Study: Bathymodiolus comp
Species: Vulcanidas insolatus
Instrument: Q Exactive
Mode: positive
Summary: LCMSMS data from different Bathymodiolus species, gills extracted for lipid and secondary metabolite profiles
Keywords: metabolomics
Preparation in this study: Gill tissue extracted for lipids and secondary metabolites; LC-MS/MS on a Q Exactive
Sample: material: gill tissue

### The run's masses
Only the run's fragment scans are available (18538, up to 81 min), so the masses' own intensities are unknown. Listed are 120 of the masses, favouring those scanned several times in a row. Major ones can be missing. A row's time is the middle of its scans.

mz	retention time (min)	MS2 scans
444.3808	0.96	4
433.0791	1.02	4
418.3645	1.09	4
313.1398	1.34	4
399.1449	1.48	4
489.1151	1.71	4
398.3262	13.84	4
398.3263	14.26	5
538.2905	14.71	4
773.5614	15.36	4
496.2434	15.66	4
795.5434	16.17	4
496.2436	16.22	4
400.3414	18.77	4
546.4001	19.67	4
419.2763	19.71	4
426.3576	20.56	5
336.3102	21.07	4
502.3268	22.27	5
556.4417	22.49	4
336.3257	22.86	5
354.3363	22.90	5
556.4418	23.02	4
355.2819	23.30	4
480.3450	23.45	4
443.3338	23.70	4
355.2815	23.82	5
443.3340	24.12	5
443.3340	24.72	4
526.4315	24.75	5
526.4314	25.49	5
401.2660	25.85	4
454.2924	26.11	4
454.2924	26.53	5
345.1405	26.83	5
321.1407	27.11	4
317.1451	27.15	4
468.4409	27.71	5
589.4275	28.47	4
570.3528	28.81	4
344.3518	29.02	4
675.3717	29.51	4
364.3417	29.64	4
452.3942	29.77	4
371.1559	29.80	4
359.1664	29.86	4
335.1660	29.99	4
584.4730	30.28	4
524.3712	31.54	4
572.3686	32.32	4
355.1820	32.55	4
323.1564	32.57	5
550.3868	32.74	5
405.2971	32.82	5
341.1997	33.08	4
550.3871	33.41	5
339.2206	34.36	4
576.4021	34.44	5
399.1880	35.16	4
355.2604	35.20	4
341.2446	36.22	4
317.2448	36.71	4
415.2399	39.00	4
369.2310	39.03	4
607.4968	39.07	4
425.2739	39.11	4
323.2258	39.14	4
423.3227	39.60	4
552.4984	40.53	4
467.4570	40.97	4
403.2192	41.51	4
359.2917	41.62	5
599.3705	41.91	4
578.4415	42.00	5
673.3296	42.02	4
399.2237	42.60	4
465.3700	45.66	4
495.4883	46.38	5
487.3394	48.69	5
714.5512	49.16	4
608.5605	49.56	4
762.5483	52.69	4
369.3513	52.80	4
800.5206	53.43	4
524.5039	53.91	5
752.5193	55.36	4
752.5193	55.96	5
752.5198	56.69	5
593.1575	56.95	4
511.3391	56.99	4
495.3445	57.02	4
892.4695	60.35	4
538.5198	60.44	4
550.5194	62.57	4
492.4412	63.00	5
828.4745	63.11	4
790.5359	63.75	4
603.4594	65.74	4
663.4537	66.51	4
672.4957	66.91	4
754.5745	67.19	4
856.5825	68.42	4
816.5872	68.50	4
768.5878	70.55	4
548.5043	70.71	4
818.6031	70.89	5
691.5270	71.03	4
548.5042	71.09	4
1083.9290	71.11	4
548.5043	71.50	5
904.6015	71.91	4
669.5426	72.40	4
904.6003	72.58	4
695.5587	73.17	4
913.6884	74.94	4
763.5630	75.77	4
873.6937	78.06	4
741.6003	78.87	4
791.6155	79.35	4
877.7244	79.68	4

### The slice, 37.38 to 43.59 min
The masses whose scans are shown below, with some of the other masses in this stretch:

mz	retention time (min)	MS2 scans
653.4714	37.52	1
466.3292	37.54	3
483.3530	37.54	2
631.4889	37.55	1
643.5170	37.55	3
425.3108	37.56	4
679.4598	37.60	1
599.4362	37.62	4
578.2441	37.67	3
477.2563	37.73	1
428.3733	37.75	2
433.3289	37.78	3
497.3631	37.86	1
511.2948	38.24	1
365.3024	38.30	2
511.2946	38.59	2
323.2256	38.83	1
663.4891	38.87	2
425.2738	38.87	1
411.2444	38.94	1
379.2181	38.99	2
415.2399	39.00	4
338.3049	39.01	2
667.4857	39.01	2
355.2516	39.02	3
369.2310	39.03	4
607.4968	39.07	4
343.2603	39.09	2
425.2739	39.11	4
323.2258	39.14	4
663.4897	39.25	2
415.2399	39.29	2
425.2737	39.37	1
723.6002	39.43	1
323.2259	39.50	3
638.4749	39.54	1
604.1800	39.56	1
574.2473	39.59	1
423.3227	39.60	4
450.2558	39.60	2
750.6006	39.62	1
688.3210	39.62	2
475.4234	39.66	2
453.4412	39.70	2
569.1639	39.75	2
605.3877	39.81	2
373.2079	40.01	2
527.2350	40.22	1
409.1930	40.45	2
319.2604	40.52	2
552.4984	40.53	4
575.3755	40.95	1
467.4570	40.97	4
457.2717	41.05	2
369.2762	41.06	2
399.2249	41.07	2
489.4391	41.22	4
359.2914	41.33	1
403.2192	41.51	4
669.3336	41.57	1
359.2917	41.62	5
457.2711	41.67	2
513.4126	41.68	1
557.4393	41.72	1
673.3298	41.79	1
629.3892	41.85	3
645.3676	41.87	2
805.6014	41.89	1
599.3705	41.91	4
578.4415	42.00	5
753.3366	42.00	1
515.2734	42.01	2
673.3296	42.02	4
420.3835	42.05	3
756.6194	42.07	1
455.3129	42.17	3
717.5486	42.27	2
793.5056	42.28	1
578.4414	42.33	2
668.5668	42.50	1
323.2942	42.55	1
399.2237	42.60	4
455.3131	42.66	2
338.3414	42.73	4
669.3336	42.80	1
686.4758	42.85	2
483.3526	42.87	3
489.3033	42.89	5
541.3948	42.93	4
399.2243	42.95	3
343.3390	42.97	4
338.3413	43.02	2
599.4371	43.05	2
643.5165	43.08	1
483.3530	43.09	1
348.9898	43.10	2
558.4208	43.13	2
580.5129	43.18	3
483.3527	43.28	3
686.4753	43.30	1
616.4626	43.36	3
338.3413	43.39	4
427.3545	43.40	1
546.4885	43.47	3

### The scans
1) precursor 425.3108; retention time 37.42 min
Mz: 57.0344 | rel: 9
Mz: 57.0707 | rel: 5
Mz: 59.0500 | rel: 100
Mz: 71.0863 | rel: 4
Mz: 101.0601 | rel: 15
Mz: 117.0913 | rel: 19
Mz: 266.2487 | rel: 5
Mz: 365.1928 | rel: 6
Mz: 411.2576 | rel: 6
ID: Likely PPG (7), CC(O)COC(C)COC(C)COC(C)COC(C)COC(C)COC(C)CO (C21H44O8, [M+H]+).
Ranked candidates for C21H44O8 [M+H]+:
  PPG (7), CC(O)COC(C)COC(C)COC(C)COC(C)COC(C)COC(C)CO 0.71
  other 0.29
Fragment ions:
  m/z 117.0913 C6H13O2+
  m/z 101.0601 C5H9O2+
  m/z 71.0863 C5H11+
  m/z 59.0500 C3H7O+
  m/z 57.0707 C4H9+
  m/z 57.0344 C3H5O+

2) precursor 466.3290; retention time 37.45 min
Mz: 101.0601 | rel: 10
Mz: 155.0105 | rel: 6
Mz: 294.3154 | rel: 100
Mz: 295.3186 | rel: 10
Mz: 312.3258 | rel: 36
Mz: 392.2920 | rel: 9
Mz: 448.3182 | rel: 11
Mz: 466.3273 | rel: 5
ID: Ion formula C23H49NO6P+; adduct and structure open.

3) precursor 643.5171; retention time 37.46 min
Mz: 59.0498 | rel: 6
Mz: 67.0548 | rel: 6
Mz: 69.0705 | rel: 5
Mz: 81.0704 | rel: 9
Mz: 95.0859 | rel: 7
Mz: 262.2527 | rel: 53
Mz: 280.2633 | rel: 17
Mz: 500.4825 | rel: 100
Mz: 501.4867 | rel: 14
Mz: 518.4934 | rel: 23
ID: Ion formula C36H72N2O5P+; adduct and structure open.

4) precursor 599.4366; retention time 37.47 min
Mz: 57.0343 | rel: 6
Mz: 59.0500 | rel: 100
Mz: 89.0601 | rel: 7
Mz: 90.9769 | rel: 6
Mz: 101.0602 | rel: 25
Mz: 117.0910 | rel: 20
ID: Tentatively CC(O)COC(C)COC(C)COC(C)COC(C)COCC(C)OCC(C)OCC(C)OCC(C)OCC(C)O or a related isomer (C30H62O11, [M+H]+).
Fragment ions:
  m/z 117.0910 C6H13O2+
  m/z 101.0602 C5H9O2+
  m/z 89.0601 C4H9O2+
  m/z 59.0500 C3H7O+
  m/z 57.0343 C3H5O+

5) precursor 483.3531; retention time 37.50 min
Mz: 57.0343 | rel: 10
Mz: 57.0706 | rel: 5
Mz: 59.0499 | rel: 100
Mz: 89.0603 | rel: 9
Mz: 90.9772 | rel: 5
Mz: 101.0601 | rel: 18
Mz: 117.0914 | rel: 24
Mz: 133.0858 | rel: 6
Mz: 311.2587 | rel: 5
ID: Likely PPG (8), CC(O)COC(C)COC(C)COC(C)COC(C)COC(C)COC(C)COC(C)CO or a close isomer (C24H50O9, [M+H]+).
Ranked candidates for C24H50O9 [M+H]+:
  PPG (8), CC(O)COC(C)COC(C)COC(C)COC(C)COC(C)COC(C)COC(C)CO 0.23
  CC(O)COC(C)COC(C)COC(C)COCC(C)OCC(C)OCC(C)OCC(C)O 0.13
  other 0.64
Fragment ions:
  m/z 133.0858 C6H13O3+
  m/z 117.0914 C6H13O2+
  m/z 101.0601 C5H9O2+
  m/z 89.0603 C4H9O2+
  m/z 59.0499 C3H7O+
  m/z 57.0706 C4H9+
  m/z 57.0343 C3H5O+

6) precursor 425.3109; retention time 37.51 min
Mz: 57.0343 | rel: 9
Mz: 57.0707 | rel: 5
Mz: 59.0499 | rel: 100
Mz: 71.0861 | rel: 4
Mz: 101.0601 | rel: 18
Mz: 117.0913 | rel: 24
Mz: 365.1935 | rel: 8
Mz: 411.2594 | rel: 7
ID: Likely PPG (7), CC(O)COC(C)COC(C)COC(C)COC(C)COC(C)COC(C)CO (C21H44O8, [M+H]+).
Ranked candidates for C21H44O8 [M+H]+:
  PPG (7), CC(O)COC(C)COC(C)COC(C)COC(C)COC(C)COC(C)CO 0.70
  other 0.30
Fragment ions:
  m/z 117.0913 C6H13O2+
  m/z 101.0601 C5H9O2+
  m/z 71.0861 C5H11+
  m/z 59.0499 C3H7O+
  m/z 57.0707 C4H9+
  m/z 57.0343 C3H5O+

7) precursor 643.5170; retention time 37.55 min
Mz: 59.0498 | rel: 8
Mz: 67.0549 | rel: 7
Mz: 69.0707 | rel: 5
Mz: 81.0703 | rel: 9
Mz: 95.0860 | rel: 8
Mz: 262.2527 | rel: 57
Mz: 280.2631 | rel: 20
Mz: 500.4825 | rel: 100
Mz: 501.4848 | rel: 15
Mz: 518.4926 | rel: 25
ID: Ion formula C36H72N2O5P+; adduct and structure open.

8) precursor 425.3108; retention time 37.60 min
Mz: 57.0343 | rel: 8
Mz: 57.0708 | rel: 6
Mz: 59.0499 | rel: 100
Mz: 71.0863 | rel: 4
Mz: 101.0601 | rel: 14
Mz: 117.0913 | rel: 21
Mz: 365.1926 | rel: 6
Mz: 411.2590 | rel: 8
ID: Likely PPG (7), CC(O)COC(C)COC(C)COC(C)COC(C)COC(C)COC(C)CO (C21H44O8, [M+H]+). Class: Organooxygen compounds.
Ranked candidates for C21H44O8 [M+H]+:
  PPG (7), CC(O)COC(C)COC(C)COC(C)COC(C)COC(C)COC(C)CO 0.70
  other 0.30
Fragment ions:
  m/z 117.0913 C6H13O2+
  m/z 101.0601 C5H9O2+
  m/z 71.0863 C5H11+
  m/z 59.0499 C3H7O+
  m/z 57.0708 C4H9+
  m/z 57.0343 C3H5O+

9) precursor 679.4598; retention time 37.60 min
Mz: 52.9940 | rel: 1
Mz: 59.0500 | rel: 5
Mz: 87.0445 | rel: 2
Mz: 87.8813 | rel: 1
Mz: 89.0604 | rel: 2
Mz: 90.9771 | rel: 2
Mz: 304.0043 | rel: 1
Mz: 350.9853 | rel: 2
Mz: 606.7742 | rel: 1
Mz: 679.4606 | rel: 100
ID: Likely PPG (11), CC(O)COC(C)COC(C)COC(C)COC(C)COC(C)COC(C)COC(C)COC(C)COC(C)COC(C)CO (C33H68O12, [M+Na]+). Class: Organooxygen compounds. Another ion of the same compound would help confirm this.
Fragment ions:
  m/z 679.4606 C33H68NaO12+ precursor
  m/z 89.0604 C4H9O2+ (*COC(C)CO)
  m/z 87.0445 C4H7O2+
  m/z 59.0500 C3H7O+

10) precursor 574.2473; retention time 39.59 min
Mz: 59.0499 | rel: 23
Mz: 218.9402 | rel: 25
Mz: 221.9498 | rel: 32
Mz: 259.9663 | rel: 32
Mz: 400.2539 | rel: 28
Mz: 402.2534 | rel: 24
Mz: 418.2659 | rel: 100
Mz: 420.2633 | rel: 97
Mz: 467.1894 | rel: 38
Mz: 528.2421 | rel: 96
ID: Small ions: 59.0499 C3H7O+.

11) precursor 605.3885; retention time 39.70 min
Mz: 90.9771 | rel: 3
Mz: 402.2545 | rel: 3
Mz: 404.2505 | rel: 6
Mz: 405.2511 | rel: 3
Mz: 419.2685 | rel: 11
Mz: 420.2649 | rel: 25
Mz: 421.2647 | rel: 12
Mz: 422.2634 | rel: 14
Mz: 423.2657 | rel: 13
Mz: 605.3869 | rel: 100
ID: Unknown.

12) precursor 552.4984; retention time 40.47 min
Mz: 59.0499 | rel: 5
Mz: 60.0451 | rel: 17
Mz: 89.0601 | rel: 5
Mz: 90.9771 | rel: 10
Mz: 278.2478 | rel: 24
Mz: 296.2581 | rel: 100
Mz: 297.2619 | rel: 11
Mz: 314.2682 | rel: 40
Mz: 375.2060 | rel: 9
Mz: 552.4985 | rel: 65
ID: Ion formula C34H66NO4+; adduct and structure open.

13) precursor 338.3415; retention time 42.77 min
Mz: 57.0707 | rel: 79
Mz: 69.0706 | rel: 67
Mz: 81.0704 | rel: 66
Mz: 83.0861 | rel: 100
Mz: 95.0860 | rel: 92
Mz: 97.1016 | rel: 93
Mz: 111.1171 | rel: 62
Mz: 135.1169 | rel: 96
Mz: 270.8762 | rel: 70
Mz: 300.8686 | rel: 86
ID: Ion formula C22H44NO+; adduct and structure open. May be an in-source fragment.
Fragment ions:
  m/z 135.1169 C10H15+
  m/z 111.1171 C8H15+
  m/z 97.1016 C7H13+
  m/z 95.0860 C7H11+
  m/z 83.0861 C6H11+
  m/z 81.0704 C6H9+
  m/z 69.0706 C5H9+
  m/z 57.0707 C4H9+

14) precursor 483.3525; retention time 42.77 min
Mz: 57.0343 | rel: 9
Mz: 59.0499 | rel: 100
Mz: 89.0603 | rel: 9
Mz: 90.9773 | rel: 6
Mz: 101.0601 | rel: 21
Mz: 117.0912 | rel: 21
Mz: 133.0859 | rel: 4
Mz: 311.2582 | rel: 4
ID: PPG (8), CC(O)COC(C)COC(C)COC(C)COC(C)COC(C)COC(C)COC(C)CO or a close isomer (C24H50O9, [M+H]+).
Ranked candidates for C24H50O9 [M+H]+:
  PPG (8), CC(O)COC(C)COC(C)COC(C)COC(C)COC(C)COC(C)COC(C)CO 0.43
  other 0.57
Fragment ions:
  m/z 133.0859 C6H13O3+
  m/z 117.0912 C6H13O2+
  m/z 101.0601 C5H9O2+
  m/z 89.0603 C4H9O2+
  m/z 59.0499 C3H7O+
  m/z 57.0343 C3H5O+

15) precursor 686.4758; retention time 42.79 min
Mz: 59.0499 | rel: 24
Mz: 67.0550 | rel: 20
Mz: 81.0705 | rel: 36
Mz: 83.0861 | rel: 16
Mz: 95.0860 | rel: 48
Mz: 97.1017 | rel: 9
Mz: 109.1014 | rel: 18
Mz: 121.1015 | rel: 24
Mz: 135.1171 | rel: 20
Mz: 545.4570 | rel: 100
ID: Fragments are those of a phosphatidylethanolamine. Mass fits PE 32:3, C37H68NO8P, as [M+H]+.
Fragment ions:
  m/z 545.4570 C35H61O4+ (C2H8NO4P lost)
  m/z 135.1171 C10H15+
  m/z 121.1015 C9H13+
  m/z 109.1014 C8H13+
  m/z 97.1017 C7H13+
  m/z 95.0860 C7H11+
  m/z 83.0861 C6H11+
  m/z 81.0705 C6H9+
  m/z 67.0550 C5H7+
  m/z 59.0499 C3H7O+

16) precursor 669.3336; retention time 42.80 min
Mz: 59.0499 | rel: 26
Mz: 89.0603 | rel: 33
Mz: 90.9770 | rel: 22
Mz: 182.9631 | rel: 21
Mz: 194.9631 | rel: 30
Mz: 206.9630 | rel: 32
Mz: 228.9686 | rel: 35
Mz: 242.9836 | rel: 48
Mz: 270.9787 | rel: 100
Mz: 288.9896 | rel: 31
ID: Small ions: 89.0603 C4H9O2+, 59.0499 C3H7O+. Possible markers: 89.0603 (polyethylene glycol unit).

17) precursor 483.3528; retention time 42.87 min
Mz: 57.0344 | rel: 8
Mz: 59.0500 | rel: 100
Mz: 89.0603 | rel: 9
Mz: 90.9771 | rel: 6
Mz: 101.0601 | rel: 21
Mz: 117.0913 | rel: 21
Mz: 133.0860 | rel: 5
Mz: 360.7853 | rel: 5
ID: PPG (8), CC(O)COC(C)COC(C)COC(C)COC(C)COC(C)COC(C)COC(C)CO or a close isomer (C24H50O9, [M+H]+). Class: Organooxygen compounds.
Ranked candidates for C24H50O9 [M+H]+:
  PPG (8), CC(O)COC(C)COC(C)COC(C)COC(C)COC(C)COC(C)COC(C)CO 0.43
  other 0.57
Fragment ions:
  m/z 133.0860 C6H13O3+
  m/z 117.0913 C6H13O2+
  m/z 101.0601 C5H9O2+
  m/z 89.0603 C4H9O2+
  m/z 59.0500 C3H7O+
  m/z 57.0344 C3H5O+

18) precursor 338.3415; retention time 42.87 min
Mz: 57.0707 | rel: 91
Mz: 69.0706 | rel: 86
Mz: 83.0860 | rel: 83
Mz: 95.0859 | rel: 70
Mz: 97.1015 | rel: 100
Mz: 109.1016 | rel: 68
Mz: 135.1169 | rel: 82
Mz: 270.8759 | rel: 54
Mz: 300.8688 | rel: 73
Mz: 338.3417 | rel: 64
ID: Ion formula C22H44NO+; adduct and structure open. May be an in-source fragment.
Fragment ions:
  m/z 338.3417 C22H44NO+ precursor
  m/z 135.1169 C10H15+
  m/z 109.1016 C8H13+
  m/z 97.1015 C7H13+
  m/z 95.0859 C7H11+
  m/z 83.0860 C6H11+
  m/z 69.0706 C5H9+
  m/z 57.0707 C4H9+

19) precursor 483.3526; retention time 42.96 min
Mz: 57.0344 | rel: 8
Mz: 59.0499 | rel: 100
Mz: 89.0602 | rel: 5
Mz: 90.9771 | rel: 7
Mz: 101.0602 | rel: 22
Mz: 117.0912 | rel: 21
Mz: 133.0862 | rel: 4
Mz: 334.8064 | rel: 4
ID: PPG (8), CC(O)COC(C)COC(C)COC(C)COC(C)COC(C)COC(C)COC(C)CO or a close isomer (C24H50O9, [M+H]+).
Ranked candidates for C24H50O9 [M+H]+:
  PPG (8), CC(O)COC(C)COC(C)COC(C)COC(C)COC(C)COC(C)COC(C)CO 0.43
  other 0.57
Fragment ions:
  m/z 133.0862 C6H13O3+
  m/z 117.0912 C6H13O2+
  m/z 101.0602 C5H9O2+
  m/z 89.0602 C4H9O2+
  m/z 59.0499 C3H7O+
  m/z 57.0344 C3H5O+

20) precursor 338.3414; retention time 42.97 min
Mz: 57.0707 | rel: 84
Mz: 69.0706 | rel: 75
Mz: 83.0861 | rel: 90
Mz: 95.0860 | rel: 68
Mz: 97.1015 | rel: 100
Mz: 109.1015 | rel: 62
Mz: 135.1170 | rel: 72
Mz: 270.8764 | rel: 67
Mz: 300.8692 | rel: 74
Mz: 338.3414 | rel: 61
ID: Ion formula C22H44NO+; adduct and structure open. May be an in-source fragment.
Fragment ions:
  m/z 338.3414 C22H44NO+ precursor
  m/z 135.1170 C10H15+
  m/z 109.1015 C8H13+
  m/z 97.1015 C7H13+
  m/z 95.0860 C7H11+
  m/z 83.0861 C6H11+
  m/z 69.0706 C5H9+
  m/z 57.0707 C4H9+

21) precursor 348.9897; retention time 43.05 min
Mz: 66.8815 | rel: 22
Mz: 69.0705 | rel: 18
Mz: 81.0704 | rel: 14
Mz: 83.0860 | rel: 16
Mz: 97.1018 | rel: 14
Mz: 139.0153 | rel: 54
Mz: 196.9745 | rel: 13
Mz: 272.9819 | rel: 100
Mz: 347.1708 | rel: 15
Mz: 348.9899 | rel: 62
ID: Ion formula C9H18Cl3NaO4P+; adduct and structure open.

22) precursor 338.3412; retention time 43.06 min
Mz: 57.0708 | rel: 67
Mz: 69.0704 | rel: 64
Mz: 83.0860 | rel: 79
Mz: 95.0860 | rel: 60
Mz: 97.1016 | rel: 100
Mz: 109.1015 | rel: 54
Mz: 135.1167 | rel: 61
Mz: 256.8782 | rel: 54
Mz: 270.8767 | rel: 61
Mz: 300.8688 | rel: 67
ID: Ion formula C22H44NO+; adduct and structure open. May be an in-source fragment.
Fragment ions:
  m/z 135.1167 C10H15+
  m/z 109.1015 C8H13+
  m/z 97.1016 C7H13+
  m/z 95.0860 C7H11+
  m/z 83.0860 C6H11+
  m/z 69.0704 C5H9+
  m/z 57.0708 C4H9+

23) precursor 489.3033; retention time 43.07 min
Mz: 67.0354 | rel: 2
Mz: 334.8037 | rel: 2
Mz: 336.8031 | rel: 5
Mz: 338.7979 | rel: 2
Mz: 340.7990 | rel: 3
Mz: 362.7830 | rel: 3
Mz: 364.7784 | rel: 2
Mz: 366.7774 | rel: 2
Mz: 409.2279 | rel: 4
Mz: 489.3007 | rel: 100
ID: No confident match or formula.

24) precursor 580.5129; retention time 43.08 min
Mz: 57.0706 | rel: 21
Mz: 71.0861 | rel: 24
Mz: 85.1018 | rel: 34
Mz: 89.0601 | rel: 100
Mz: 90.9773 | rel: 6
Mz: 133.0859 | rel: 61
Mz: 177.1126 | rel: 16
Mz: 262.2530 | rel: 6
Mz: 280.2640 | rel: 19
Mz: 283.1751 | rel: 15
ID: Best ion formula, uncertain: C32H70NO7+. This spectrum alone may not be enough to confirm it.
Fragment ions:
  m/z 283.1751 C12H27O7+
  m/z 280.2640 C18H34NO+
  m/z 262.2530 C18H32N+
  m/z 85.1018 C6H13+
  m/z 71.0861 C5H11+
  m/z 57.0706 C4H9+

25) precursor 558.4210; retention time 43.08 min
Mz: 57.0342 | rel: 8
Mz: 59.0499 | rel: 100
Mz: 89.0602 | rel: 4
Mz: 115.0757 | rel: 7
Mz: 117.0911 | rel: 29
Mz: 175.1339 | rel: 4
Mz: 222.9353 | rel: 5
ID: [M+NH4]+ of C27H56O10; best candidate, uncertain: PPG (9), CC(O)COC(C)COC(C)COC(C)COC(C)COC(C)COC(C)COC(C)COC(C)CO. Class: Organooxygen compounds.
Ranked candidates for C27H56O10 [M+NH4]+:
  PPG (9), CC(O)COC(C)COC(C)COC(C)COC(C)COC(C)COC(C)COC(C)COC(C)CO 0.58
  other 0.42
Fragment ions:
  m/z 175.1339 C9H19O3+
  m/z 117.0911 C6H13O2+
  m/z 115.0757 C6H11O2+
  m/z 89.0602 C4H9O2+
  m/z 59.0499 C3H7O+
  m/z 57.0342 C3H5O+

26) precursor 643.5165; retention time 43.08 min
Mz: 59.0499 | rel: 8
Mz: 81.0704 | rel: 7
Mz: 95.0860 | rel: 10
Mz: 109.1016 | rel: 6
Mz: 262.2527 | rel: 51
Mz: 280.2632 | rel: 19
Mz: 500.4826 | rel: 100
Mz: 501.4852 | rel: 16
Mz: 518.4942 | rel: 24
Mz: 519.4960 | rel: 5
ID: Tentatively CCCCCCCCCC=CCCC=CC(O)C(COP(=O)(O)CCN)NC(=O)CCCCCCCCCCCCCCC or a related isomer (C36H71N2O5P, [M+H]+).
Ranked candidates for C36H71N2O5P [M+H]+:
  CCCCCCCCCC=CCCC=CC(O)C(COP(=O)(O)CCN)NC(=O)CCCCCCCCCCCCCCC 0.38
  other 0.62
Fragment ions:
  m/z 518.4942 C34H64NO2+ (C2H8NO3P lost)
  m/z 500.4826 C34H62NO+
  m/z 109.1016 C8H13+
  m/z 95.0860 C7H11+
  m/z 81.0704 C6H9+
  m/z 59.0499 C3H7O+

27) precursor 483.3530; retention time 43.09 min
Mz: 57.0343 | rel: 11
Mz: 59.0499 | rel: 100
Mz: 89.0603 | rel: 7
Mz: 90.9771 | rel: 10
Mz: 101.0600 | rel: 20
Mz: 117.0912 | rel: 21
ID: PPG (8), CC(O)COC(C)COC(C)COC(C)COC(C)COC(C)COC(C)COC(C)CO or a close isomer (C24H50O9, [M+H]+).
Ranked candidates for C24H50O9 [M+H]+:
  PPG (8), CC(O)COC(C)COC(C)COC(C)COC(C)COC(C)COC(C)COC(C)CO 0.43
  other 0.57
Fragment ions:
  m/z 117.0912 C6H13O2+
  m/z 101.0600 C5H9O2+
  m/z 89.0603 C4H9O2+
  m/z 59.0499 C3H7O+
  m/z 57.0343 C3H5O+

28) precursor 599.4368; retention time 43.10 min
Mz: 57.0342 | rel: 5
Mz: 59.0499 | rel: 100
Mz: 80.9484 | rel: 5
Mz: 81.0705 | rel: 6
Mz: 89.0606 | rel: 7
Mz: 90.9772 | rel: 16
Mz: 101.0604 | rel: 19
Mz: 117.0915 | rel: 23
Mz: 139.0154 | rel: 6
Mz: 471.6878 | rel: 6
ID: Tentatively CC(O)COC(C)COC(C)COC(C)COC(C)COCC(C)OCC(C)OCC(C)OCC(C)OCC(C)O or a related isomer (C30H62O11, [M+H]+).
Fragment ions:
  m/z 117.0915 C6H13O2+
  m/z 101.0604 C5H9O2+
  m/z 89.0606 C4H9O2+
  m/z 81.0705 C6H9+
  m/z 59.0499 C3H7O+
  m/z 57.0342 C3H5O+

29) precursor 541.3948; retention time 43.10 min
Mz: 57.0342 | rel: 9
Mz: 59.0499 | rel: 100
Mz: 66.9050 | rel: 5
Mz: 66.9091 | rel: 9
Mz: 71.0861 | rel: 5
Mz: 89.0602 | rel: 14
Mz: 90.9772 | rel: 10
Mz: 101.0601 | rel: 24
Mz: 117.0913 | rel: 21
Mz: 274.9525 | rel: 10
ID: [M+H]+ of C27H56O10; best candidate, uncertain: PPG (9), CC(O)COC(C)COC(C)COC(C)COC(C)COC(C)COC(C)COC(C)COC(C)CO.
Ranked candidates for C27H56O10 [M+H]+:
  PPG (9), CC(O)COC(C)COC(C)COC(C)COC(C)COC(C)COC(C)COC(C)COC(C)CO 0.62
  other 0.38
Fragment ions:
  m/z 117.0913 C6H13O2+
  m/z 101.0601 C5H9O2+
  m/z 89.0602 C4H9O2+
  m/z 71.0861 C5H11+
  m/z 59.0499 C3H7O+
  m/z 57.0342 C3H5O+

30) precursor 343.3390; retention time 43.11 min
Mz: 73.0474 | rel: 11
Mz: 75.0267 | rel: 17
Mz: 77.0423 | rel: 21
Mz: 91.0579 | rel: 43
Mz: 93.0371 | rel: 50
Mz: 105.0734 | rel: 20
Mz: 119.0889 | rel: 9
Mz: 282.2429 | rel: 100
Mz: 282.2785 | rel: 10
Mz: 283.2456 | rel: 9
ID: No annotation.

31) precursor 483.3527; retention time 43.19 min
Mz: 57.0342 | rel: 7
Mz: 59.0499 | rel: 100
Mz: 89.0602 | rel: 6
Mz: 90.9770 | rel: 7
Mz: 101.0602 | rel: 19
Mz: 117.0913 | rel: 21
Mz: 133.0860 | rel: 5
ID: PPG (8), CC(O)COC(C)COC(C)COC(C)COC(C)COC(C)COC(C)COC(C)CO or a close isomer (C24H50O9, [M+H]+).
Ranked candidates for C24H50O9 [M+H]+:
  PPG (8), CC(O)COC(C)COC(C)COC(C)COC(C)COC(C)COC(C)COC(C)CO 0.43
  other 0.57
Fragment ions:
  m/z 133.0860 C6H13O3+
  m/z 117.0913 C6H13O2+
  m/z 101.0602 C5H9O2+
  m/z 89.0602 C4H9O2+
  m/z 59.0499 C3H7O+
  m/z 57.0342 C3H5O+

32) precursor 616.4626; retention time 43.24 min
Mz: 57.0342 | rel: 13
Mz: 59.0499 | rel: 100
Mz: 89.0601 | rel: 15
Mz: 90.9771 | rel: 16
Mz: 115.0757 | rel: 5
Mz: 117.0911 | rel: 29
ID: PPG (10), CC(O)COC(C)COC(C)COC(C)COC(C)COC(C)COC(C)COC(C)COC(C)COC(C)CO or a close isomer (C30H62O11, [M+NH4]+).
Ranked candidates for C30H62O11 [M+NH4]+:
  PPG (10), CC(O)COC(C)COC(C)COC(C)COC(C)COC(C)COC(C)COC(C)COC(C)COC(C)CO 0.29
  other 0.71
Fragment ions:
  m/z 117.0911 C6H13O2+
  m/z 115.0757 C6H11O2+
  m/z 89.0601 C4H9O2+
  m/z 59.0499 C3H7O+
  m/z 57.0342 C3H5O+

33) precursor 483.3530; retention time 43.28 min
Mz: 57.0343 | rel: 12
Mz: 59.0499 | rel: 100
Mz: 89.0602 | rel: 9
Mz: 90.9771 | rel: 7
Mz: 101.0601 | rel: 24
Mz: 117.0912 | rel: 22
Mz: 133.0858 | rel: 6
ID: PPG (8), CC(O)COC(C)COC(C)COC(C)COC(C)COC(C)COC(C)COC(C)CO or a close isomer (C24H50O9, [M+H]+).
Ranked candidates for C24H50O9 [M+H]+:
  PPG (8), CC(O)COC(C)COC(C)COC(C)COC(C)COC(C)COC(C)COC(C)CO 0.43
  other 0.57
Fragment ions:
  m/z 133.0858 C6H13O3+
  m/z 117.0912 C6H13O2+
  m/z 101.0601 C5H9O2+
  m/z 89.0602 C4H9O2+
  m/z 59.0499 C3H7O+
  m/z 57.0343 C3H5O+

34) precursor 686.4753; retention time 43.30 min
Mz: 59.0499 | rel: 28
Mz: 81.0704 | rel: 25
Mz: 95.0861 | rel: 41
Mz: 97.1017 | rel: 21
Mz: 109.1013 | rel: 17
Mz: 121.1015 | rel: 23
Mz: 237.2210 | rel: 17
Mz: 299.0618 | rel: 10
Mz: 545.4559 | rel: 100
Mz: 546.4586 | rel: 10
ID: Fragments are those of a phosphatidylethanolamine. Mass fits PE 32:3, C37H68NO8P, as [M+H]+.
Fragment ions:
  m/z 121.1015 C9H13+
  m/z 109.1013 C8H13+
  m/z 97.1017 C7H13+
  m/z 95.0861 C7H11+
  m/z 81.0704 C6H9+
  m/z 59.0499 C3H7O+

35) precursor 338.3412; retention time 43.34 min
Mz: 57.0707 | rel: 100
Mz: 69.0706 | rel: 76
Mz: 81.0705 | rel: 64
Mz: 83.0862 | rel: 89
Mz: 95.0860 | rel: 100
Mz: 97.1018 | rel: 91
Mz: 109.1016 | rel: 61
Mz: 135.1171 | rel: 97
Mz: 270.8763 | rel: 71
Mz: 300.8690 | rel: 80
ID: Ion formula C22H44NO+; adduct and structure open. May be an in-source fragment.
Fragment ions:
  m/z 135.1171 C10H15+
  m/z 109.1016 C8H13+
  m/z 97.1018 C7H13+
  m/z 95.0860 C7H11+
  m/z 83.0862 C6H11+
  m/z 81.0705 C6H9+
  m/z 69.0706 C5H9+
  m/z 57.0707 C4H9+

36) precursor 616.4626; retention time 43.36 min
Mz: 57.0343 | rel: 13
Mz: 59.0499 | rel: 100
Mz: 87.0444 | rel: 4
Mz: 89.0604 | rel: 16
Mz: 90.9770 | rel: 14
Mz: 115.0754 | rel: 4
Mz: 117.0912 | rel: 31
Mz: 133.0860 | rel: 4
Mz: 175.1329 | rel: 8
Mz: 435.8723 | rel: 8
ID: PPG (10), CC(O)COC(C)COC(C)COC(C)COC(C)COC(C)COC(C)COC(C)COC(C)COC(C)CO or a close isomer (C30H62O11, [M+NH4]+). Class: Organooxygen compounds.
Ranked candidates for C30H62O11 [M+NH4]+:
  PPG (10), CC(O)COC(C)COC(C)COC(C)COC(C)COC(C)COC(C)COC(C)COC(C)COC(C)CO 0.39
  CC(O)COC(C)COC(C)COC(C)COC(C)COCC(C)OCC(C)OCC(C)OCC(C)OCC(C)O 0.06
  other 0.55
Fragment ions:
  m/z 175.1329 C9H19O3+
  m/z 133.0860 C6H13O3+
  m/z 117.0912 C6H13O2+
  m/z 115.0754 C6H11O2+
  m/z 89.0604 C4H9O2+
  m/z 87.0444 C4H7O2+
  m/z 59.0499 C3H7O+
  m/z 57.0343 C3H5O+

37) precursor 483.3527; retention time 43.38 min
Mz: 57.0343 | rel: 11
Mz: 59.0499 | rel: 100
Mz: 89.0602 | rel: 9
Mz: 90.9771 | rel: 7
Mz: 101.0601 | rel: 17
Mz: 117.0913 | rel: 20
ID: PPG (8), CC(O)COC(C)COC(C)COC(C)COC(C)COC(C)COC(C)COC(C)CO or a close isomer (C24H50O9, [M+H]+). Class: Organooxygen compounds.
Ranked candidates for C24H50O9 [M+H]+:
  PPG (8), CC(O)COC(C)COC(C)COC(C)COC(C)COC(C)COC(C)COC(C)CO 0.43
  other 0.57
Fragment ions:
  m/z 117.0913 C6H13O2+
  m/z 101.0601 C5H9O2+
  m/z 89.0602 C4H9O2+
  m/z 59.0499 C3H7O+
  m/z 57.0343 C3H5O+

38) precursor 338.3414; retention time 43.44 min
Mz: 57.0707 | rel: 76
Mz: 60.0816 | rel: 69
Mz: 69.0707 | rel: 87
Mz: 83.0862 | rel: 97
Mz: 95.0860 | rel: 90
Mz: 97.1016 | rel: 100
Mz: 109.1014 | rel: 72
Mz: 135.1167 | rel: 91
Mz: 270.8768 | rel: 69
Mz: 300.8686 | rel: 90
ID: Ion formula C22H44NO+; adduct and structure open. May be an in-source fragment.
Fragment ions:
  m/z 135.1167 C10H15+
  m/z 109.1014 C8H13+
  m/z 97.1016 C7H13+
  m/z 95.0860 C7H11+
  m/z 83.0862 C6H11+
  m/z 69.0707 C5H9+
  m/z 60.0816 C3H10N+
  m/z 57.0707 C4H9+

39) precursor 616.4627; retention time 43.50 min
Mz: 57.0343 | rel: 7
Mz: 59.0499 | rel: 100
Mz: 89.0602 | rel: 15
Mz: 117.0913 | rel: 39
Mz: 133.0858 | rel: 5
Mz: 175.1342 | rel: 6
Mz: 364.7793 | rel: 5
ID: PPG (10), CC(O)COC(C)COC(C)COC(C)COC(C)COC(C)COC(C)COC(C)COC(C)COC(C)CO or a close isomer (C30H62O11, [M+NH4]+).
Ranked candidates for C30H62O11 [M+NH4]+:
  PPG (10), CC(O)COC(C)COC(C)COC(C)COC(C)COC(C)COC(C)COC(C)COC(C)COC(C)CO 0.40
  CC(O)COC(C)COC(C)COC(C)COC(C)COCC(C)OCC(C)OCC(C)OCC(C)OCC(C)O 0.06
  other 0.54
Fragment ions:
  m/z 175.1342 C9H19O3+
  m/z 133.0858 C6H13O3+
  m/z 117.0913 C6H13O2+
  m/z 89.0602 C4H9O2+
  m/z 59.0499 C3H7O+
  m/z 57.0343 C3H5O+

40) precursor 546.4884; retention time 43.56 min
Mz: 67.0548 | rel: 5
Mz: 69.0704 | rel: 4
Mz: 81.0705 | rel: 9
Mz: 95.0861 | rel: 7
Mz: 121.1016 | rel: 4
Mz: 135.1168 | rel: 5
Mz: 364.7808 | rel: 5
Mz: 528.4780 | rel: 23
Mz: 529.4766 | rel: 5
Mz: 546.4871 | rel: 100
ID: Best ion formula, uncertain: C35H64NO3+.
Fragment ions:
  m/z 546.4871 C35H64NO3+ precursor
  m/z 528.4780 C35H62NO2+ (H2O lost)
  m/z 135.1168 C10H15+
  m/z 121.1016 C9H13+
  m/z 95.0861 C7H11+
  m/z 81.0705 C6H9+
  m/z 69.0704 C5H9+
  m/z 67.0548 C5H7+

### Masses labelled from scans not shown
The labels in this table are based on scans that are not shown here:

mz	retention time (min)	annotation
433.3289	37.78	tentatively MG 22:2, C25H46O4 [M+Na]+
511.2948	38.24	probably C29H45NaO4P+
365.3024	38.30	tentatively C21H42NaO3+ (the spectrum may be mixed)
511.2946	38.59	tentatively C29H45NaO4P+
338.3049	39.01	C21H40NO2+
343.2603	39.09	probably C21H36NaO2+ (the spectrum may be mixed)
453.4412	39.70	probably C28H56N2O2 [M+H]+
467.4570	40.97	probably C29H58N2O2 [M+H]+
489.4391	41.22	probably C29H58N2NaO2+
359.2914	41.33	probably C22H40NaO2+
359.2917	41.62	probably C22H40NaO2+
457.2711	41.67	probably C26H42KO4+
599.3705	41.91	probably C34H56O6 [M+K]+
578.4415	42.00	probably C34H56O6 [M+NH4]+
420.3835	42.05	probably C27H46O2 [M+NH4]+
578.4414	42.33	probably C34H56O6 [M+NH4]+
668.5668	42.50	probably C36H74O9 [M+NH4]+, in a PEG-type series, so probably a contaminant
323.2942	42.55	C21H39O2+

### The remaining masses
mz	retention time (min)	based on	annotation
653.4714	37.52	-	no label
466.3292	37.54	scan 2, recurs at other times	probably C23H49NO6P+ (perhaps background, or a peak's tail)
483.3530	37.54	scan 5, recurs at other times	likely PPG (8) or an isomer, C24H50O9 [M+H]+, usually a lab contaminant (perhaps background, or a peak's tail)
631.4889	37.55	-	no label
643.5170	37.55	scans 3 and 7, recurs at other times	probably C36H72N2O5P+ (perhaps background, or a peak's tail)
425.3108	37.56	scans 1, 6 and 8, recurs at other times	likely PPG (7), C21H44O8 [M+H]+, usually a lab contaminant (perhaps background, or a peak's tail)
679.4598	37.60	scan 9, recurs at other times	likely PPG (11), C33H68O12 [M+Na]+, usually a lab contaminant (perhaps background, or a peak's tail)
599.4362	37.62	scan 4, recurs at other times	tentatively CC(O)COC(C)COC(C)COC(C)COC(C)COCC(C)OCC(C)OCC(C)OCC(C)OCC(C)O or an isomer, C30H62O11 [M+H]+, usually a lab contaminant (perhaps background, or a peak's tail)
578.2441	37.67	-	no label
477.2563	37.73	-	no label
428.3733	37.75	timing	probably [M+NH4]+ of the molecule that gives 433.3289 (tentatively MG 22:2)
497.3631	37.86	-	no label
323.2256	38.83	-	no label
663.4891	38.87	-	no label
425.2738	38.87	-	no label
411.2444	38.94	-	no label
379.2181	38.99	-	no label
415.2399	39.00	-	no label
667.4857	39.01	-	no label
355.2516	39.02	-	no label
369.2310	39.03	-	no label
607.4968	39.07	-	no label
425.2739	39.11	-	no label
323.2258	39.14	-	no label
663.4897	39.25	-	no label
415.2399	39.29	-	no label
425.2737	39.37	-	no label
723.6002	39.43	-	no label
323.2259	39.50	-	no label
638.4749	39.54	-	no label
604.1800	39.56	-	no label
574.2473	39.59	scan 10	no label
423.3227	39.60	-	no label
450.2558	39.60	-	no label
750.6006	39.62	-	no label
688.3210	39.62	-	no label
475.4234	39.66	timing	probably [M+Na]+ of the molecule that gives 453.4412 (C28H56N2O2)
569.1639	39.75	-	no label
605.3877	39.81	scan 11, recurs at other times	no label (perhaps background, or a peak's tail)
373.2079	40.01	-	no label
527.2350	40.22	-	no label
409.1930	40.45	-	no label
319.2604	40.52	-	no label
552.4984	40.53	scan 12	probably C34H66NO4+
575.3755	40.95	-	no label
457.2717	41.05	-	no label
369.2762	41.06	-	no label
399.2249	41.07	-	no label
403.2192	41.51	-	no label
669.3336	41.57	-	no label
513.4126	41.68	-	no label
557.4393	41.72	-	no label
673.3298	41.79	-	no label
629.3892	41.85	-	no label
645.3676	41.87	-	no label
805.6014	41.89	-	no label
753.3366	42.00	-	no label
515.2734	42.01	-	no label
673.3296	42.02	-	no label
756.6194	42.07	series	probably a PEG-type polymer or detergent, in a series with steps of C2H4O
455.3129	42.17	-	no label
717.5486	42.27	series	probably a PEG-type polymer or detergent, in a series with steps of C2H4O
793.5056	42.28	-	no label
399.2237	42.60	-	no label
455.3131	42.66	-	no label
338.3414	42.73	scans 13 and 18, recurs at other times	C22H44NO+ (perhaps background, or a peak's tail)
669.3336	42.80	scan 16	no label
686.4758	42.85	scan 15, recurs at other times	PE 32:3, C37H68NO8P [M+H]+ (perhaps background, or a peak's tail)
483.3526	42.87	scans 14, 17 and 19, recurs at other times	PPG (8) or an isomer, C24H50O9 [M+H]+, usually a lab contaminant (perhaps background, or a peak's tail)
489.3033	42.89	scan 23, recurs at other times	no label (perhaps background, or a peak's tail)
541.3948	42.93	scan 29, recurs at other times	tentatively PPG (9), C27H56O10 [M+H]+, usually a lab contaminant (perhaps background, or a peak's tail)
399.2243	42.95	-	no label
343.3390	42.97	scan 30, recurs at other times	no label (perhaps background, or a peak's tail)
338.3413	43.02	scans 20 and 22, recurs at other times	C22H44NO+ (perhaps background, or a peak's tail)
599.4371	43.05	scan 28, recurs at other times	tentatively CC(O)COC(C)COC(C)COC(C)COC(C)COCC(C)OCC(C)OCC(C)OCC(C)OCC(C)O or an isomer, C30H62O11 [M+H]+, usually a lab contaminant (perhaps background, or a peak's tail)
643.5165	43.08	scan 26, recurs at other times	tentatively CCCCCCCCCC=CCCC=CC(O)C(COP(=O)(O)CCN)NC(=O)CCCCCCCCCCCCCCC or an isomer, C36H71N2O5P [M+H]+ (perhaps background, or a peak's tail)
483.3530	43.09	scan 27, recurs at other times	PPG (8) or an isomer, C24H50O9 [M+H]+, usually a lab contaminant (perhaps background, or a peak's tail)
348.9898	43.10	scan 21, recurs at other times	probably C9H18Cl3NaO4P+ (perhaps background, or a peak's tail)
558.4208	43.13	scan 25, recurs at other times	tentatively PPG (9), C27H56O10 [M+NH4]+, usually a lab contaminant (perhaps background, or a peak's tail)
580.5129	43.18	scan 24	tentatively C32H70NO7+, in a PEG-type series, so probably a contaminant
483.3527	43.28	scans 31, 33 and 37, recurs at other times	PPG (8) or an isomer, C24H50O9 [M+H]+, usually a lab contaminant (perhaps background, or a peak's tail)
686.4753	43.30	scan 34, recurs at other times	PE 32:3, C37H68NO8P [M+H]+ (perhaps background, or a peak's tail)
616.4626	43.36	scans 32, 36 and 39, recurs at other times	PPG (10) or an isomer, C30H62O11 [M+NH4]+, usually a lab contaminant (perhaps background, or a peak's tail)
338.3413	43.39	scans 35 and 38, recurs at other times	C22H44NO+ (perhaps background, or a peak's tail)
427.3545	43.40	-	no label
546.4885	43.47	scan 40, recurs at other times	tentatively C35H64NO3+ (perhaps background, or a peak's tail)

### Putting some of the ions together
- At 37.78 min, 2 masses probably come from one molecule, tentatively MG 22:2 (C25H46O4): 433.3289 [M+Na]+ and 428.3733 [M+NH4]+.
- At 39.70 min, 2 masses probably come from one molecule, C28H56N2O2: 453.4412 [M+H]+ and 475.4234 [M+Na]+.